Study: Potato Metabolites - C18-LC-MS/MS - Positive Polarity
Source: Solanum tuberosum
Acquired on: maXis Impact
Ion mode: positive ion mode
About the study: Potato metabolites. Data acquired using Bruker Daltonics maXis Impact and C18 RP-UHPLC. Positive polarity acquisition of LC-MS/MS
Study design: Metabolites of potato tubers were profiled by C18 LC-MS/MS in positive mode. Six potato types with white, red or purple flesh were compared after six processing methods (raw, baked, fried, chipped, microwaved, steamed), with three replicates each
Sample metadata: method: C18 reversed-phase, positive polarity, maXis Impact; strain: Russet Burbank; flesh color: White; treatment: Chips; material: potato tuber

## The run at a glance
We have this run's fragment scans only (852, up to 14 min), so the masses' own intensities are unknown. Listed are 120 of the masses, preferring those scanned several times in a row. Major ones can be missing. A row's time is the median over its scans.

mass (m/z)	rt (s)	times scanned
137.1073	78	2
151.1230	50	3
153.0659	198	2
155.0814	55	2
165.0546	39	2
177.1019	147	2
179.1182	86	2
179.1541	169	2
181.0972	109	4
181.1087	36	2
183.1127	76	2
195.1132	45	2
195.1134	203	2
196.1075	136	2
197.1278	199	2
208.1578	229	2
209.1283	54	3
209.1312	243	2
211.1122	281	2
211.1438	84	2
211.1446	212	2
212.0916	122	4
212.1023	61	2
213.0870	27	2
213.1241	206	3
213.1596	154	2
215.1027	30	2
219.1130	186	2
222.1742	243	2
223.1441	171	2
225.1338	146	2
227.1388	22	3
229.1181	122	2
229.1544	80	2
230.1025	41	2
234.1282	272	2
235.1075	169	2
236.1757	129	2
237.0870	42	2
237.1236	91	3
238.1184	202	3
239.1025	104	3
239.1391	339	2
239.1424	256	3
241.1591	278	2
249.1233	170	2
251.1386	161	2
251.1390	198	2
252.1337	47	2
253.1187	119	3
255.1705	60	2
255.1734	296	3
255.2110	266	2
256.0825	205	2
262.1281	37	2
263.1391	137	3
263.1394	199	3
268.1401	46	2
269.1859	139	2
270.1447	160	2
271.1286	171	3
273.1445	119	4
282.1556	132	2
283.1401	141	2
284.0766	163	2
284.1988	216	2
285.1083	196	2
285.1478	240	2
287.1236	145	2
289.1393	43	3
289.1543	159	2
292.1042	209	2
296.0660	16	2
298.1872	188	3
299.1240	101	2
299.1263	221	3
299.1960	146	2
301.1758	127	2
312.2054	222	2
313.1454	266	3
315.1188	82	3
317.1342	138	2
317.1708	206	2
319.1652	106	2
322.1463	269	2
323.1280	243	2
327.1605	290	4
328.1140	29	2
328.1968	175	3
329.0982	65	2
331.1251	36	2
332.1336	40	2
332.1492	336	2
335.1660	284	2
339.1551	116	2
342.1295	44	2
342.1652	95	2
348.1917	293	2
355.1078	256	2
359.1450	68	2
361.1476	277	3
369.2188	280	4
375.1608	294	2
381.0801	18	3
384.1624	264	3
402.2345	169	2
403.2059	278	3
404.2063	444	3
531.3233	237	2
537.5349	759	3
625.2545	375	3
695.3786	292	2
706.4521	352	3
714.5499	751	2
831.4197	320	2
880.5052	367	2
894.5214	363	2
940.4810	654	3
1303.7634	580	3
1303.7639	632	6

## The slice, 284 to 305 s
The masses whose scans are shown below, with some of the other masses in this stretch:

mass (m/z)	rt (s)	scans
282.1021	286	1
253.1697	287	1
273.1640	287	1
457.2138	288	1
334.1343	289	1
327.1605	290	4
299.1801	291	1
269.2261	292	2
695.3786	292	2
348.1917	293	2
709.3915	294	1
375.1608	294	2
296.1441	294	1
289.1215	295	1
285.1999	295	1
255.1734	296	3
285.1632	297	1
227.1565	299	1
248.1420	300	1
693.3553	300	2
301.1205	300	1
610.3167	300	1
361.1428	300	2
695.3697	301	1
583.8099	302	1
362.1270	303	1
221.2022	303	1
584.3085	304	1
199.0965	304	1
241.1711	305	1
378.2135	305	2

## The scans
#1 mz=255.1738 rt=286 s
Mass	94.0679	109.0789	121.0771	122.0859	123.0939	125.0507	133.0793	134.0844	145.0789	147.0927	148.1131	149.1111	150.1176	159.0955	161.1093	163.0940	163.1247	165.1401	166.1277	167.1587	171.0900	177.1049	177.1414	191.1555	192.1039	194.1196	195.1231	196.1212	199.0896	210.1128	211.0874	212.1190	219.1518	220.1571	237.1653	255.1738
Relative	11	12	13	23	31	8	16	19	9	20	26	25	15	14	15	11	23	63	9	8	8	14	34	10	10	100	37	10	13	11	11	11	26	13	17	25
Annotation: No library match. Formula: undetermined. Losses from the precursor: 2 H2O to 219.1518.

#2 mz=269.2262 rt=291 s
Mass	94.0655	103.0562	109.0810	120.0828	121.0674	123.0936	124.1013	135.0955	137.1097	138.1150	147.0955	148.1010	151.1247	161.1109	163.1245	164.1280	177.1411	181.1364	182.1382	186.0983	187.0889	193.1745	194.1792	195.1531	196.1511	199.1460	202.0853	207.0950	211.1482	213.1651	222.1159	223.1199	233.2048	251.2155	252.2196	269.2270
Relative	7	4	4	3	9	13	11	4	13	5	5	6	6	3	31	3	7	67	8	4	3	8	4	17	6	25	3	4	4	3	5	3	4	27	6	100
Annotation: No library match. Formula: undetermined. Losses from the precursor: H2O to 251.2155.

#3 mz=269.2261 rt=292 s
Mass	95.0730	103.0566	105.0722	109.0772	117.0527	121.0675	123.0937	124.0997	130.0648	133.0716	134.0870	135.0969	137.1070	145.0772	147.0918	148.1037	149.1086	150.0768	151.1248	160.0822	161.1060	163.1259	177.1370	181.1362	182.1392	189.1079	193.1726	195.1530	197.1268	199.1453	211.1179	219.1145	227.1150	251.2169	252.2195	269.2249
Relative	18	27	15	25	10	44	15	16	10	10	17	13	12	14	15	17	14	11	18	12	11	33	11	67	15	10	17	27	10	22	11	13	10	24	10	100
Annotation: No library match. Formula: undetermined.

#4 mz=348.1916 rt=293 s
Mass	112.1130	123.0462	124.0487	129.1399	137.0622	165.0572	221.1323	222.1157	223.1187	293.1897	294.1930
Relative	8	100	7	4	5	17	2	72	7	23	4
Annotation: Best ion formula, uncertain: C18H26N3O4+. This ion alone may not settle the call. Much of the strong signal is not assigned to this ion.

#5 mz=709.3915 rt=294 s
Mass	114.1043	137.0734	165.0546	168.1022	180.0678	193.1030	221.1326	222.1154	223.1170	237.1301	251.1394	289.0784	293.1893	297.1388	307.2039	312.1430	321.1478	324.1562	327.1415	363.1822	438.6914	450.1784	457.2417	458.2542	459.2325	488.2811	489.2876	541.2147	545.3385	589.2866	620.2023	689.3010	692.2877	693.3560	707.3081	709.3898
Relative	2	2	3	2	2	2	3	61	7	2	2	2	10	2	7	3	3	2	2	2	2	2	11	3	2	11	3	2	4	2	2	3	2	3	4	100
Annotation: Best ion formula, uncertain: C35H54N6NaO8+. Estimated probability 0.54.
Peaks:
- 165.0546: C9H9O3+
- 221.1326: C17H17+
- 222.1154: C15H14N2+•
- 693.3560: C34H50N6NaO8+ (loss of CH4)
- 709.3898: precursor

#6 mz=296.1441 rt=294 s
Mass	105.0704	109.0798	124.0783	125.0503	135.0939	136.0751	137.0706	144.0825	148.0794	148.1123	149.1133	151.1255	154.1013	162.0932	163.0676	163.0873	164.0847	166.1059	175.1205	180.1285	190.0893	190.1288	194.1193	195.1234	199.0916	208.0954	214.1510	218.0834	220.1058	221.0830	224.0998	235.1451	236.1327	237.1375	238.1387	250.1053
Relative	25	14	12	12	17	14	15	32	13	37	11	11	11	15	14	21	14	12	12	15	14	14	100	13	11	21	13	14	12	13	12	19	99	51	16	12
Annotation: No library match. Formula: undetermined. Low-mass fragments fit 148.1123 C10H14N+, 105.0704 C8H9+.

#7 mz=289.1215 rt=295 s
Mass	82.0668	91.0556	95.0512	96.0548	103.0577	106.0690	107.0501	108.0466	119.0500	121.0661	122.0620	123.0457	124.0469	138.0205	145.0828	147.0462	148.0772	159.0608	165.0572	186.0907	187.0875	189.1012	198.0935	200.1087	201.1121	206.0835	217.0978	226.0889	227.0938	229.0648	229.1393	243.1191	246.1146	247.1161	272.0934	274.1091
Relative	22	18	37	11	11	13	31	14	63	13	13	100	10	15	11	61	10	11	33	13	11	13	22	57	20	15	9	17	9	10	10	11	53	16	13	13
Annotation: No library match. Formula: undetermined. Losses from the precursor: NH3 to 272.0934, HNCO to 246.1146. Low-mass fragments fit 107.0501 C7H7O+.

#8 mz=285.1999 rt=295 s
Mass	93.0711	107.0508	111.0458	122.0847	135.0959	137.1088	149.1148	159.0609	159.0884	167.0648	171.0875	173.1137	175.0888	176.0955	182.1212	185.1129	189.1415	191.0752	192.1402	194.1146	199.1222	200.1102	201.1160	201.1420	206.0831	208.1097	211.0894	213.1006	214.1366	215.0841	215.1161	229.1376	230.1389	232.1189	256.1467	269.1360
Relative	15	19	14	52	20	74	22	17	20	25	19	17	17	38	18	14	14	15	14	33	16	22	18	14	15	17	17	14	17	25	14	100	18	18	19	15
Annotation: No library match. Formula: undetermined. Losses from the precursor: C4H8 to 229.1376.

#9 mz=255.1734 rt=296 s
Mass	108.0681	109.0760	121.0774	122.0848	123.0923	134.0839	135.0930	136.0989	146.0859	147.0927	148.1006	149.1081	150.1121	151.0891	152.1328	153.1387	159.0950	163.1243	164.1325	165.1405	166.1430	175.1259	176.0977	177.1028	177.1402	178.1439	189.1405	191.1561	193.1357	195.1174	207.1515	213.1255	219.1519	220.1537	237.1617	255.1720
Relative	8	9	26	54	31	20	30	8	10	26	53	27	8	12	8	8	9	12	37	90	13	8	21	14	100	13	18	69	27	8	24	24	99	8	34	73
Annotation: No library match. Formula: undetermined. Losses from the precursor: H2O to 237.1617, 2 H2O to 219.1519, C3H6 to 213.1255, CH2O2 + H2O to 191.1561.

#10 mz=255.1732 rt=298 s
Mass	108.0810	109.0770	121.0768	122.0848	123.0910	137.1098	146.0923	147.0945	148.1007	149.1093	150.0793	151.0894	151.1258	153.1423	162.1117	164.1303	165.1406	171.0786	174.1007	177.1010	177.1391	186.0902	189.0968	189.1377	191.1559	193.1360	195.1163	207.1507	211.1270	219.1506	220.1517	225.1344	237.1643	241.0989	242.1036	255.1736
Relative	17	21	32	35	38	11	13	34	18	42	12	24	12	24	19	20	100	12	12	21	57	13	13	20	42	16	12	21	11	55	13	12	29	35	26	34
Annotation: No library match. Formula: undetermined. Losses from the precursor: CH2O2 + H2O to 191.1559. Low-mass fragments fit 109.0770 C6H9N2+.

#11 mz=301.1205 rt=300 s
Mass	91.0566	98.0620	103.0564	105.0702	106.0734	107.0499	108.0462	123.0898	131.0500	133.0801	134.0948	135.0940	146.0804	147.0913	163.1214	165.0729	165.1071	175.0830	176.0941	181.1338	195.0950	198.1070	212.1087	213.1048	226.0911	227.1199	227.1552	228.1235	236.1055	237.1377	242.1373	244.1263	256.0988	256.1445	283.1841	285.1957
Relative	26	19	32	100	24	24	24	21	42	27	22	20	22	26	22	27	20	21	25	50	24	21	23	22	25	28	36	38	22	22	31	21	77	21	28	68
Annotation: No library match. Formula: undetermined. Losses from the precursor: CH3NO to 256.0988, C2H2O3 to 227.1199. Low-mass fragments fit 146.0804 C6H12NO3+, 107.0499 C7H7O+, 105.0702 C8H9+.

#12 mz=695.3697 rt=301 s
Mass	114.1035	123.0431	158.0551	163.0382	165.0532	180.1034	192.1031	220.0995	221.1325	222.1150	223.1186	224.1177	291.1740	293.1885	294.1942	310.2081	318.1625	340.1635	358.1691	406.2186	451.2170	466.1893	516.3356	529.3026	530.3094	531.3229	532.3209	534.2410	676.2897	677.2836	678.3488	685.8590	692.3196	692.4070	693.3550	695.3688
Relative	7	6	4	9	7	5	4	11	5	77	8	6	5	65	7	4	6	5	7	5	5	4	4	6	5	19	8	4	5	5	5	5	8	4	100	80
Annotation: Best ion formula, uncertain: C37H51N4O9+. This scan alone may not settle the call. Estimated probability 0.62.
Peaks:
- 123.0431: C7H7O2+
- 158.0551: C5H8N3O3+
- 163.0382: C9H7O3+
- 192.1031: C11H14NO2+
- 220.0995: C15H12N2+•
- 221.1325: C17H17+
- 222.1150: C15H14N2+•
- 291.1740: C21H23O+
- 340.1635: C19H22N3O3+
- 406.2186: C17H32N3O8+
- 451.2170: C21H31N4O7+
- 466.1893: C26H28NO7+
- 531.3229: C33H43N2O4+
- 534.2410: C26H36N3O9+
- 695.3688: precursor

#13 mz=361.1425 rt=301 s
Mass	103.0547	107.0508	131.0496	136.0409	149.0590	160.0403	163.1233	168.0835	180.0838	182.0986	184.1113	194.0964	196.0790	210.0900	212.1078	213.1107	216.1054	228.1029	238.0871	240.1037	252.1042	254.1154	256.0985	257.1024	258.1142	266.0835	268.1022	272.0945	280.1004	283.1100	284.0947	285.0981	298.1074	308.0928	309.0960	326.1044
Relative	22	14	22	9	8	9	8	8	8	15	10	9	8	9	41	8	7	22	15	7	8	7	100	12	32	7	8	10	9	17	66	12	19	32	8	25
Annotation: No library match. Formula: undetermined. Losses from the precursor: H2O + NH3 to 326.1044. Low-mass fragments fit 103.0547 C8H7+.

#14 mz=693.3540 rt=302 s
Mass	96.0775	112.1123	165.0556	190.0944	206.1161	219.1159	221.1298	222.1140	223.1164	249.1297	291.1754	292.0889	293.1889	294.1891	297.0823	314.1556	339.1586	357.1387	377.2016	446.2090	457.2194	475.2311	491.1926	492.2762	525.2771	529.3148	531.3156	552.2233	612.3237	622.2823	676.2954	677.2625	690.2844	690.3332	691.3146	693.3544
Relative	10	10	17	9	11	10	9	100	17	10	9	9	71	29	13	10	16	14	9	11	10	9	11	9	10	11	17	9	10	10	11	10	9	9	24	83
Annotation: [M+H]+ of C37H48N4O9; best candidate, uncertain: O=C(C=Cc1ccc(O)c(O)c1)NCCCN(CCCCNCCCNC(=O)CCc1ccc(O)c(O)c1)C(=O)CCc1ccc(O)c(O)c1. Estimated probability 0.67. Likely class: Phenols. This scan alone may not settle the call.
Peaks:
- 112.1123: C7H14N+
- 165.0556: C9H9O3+
- 219.1159: C17H15+
- 221.1298: C12H17N2O2+
- 222.1140: C12H16NO3+
- 291.1754: C21H23O+
- 293.1889: C21H25O+
- 297.0823: C11H13N4O6+
- 446.2090: C26H28N3O4+
- 491.1926: C26H27N4O6+
- 492.2762: C30H38NO5+
- 552.2233: C30H34NO9+
- 612.3237: C33H46N3O8+ (loss of C4H3NO)
- 693.3544: precursor
Candidates for C37H48N4O9 [M+H]+, with the chance of each:
- O=C(C=Cc1ccc(O)c(O)c1)NCCCN(CCCCNCCCNC(=O)CCc1ccc(O)c(O)c1)C(=O)CCc1ccc(O)c(O)c1: 0.67
- not listed: 0.33

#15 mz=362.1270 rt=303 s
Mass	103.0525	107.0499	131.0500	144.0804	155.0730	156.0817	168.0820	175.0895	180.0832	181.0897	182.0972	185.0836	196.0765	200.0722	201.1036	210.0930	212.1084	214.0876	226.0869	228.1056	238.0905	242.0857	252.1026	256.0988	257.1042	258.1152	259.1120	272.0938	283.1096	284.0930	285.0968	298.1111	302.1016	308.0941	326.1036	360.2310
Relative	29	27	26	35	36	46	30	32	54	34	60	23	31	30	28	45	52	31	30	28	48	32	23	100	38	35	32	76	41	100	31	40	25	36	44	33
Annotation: Reads as calcium adduct ion (CaC17H24NO5+). Estimated probability 0.54.

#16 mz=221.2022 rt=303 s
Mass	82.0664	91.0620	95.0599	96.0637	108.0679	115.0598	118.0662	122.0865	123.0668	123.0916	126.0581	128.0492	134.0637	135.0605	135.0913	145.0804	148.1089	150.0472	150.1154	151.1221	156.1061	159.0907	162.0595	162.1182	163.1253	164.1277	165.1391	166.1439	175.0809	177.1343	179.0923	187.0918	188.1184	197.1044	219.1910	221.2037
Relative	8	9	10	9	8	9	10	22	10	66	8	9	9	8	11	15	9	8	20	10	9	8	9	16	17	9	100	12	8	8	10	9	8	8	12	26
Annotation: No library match. Candidate ion formulas, none certain: C14H25N2+ 0.38. Losses from the precursor: C4H8 to 165.1391. Low-mass fragments fit 165.1391 C10H17N2+, 123.0916 C7H11N2+, 95.0599 C5H7N2+.

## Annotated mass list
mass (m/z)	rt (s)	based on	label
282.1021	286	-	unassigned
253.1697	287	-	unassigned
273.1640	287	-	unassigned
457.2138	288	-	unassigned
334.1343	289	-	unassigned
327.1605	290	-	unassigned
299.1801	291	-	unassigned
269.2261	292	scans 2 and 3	unassigned
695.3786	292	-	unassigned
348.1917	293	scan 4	tentatively C18H26N3O4+ (the spectrum may be mixed)
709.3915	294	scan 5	tentatively C35H54N6NaO8+
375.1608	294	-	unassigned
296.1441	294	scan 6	unassigned
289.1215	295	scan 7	unassigned
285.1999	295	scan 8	unassigned
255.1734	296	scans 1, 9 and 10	unassigned
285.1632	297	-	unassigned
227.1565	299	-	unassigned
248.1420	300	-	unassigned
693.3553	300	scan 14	tentatively O=C(C=Cc1ccc(O)c(O)c1)NCCCN(CCCCNCCCNC(=O)CCc1ccc(O)c(O)c1)C(=O)CCc1ccc(O)c(O)c1, C37H48N4O9 [M+H]+
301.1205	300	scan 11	unassigned
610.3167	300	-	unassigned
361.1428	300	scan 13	unassigned
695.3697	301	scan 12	tentatively C37H51N4O9+
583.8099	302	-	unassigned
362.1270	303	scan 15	probably a calcium adduct ion
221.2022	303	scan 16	unassigned
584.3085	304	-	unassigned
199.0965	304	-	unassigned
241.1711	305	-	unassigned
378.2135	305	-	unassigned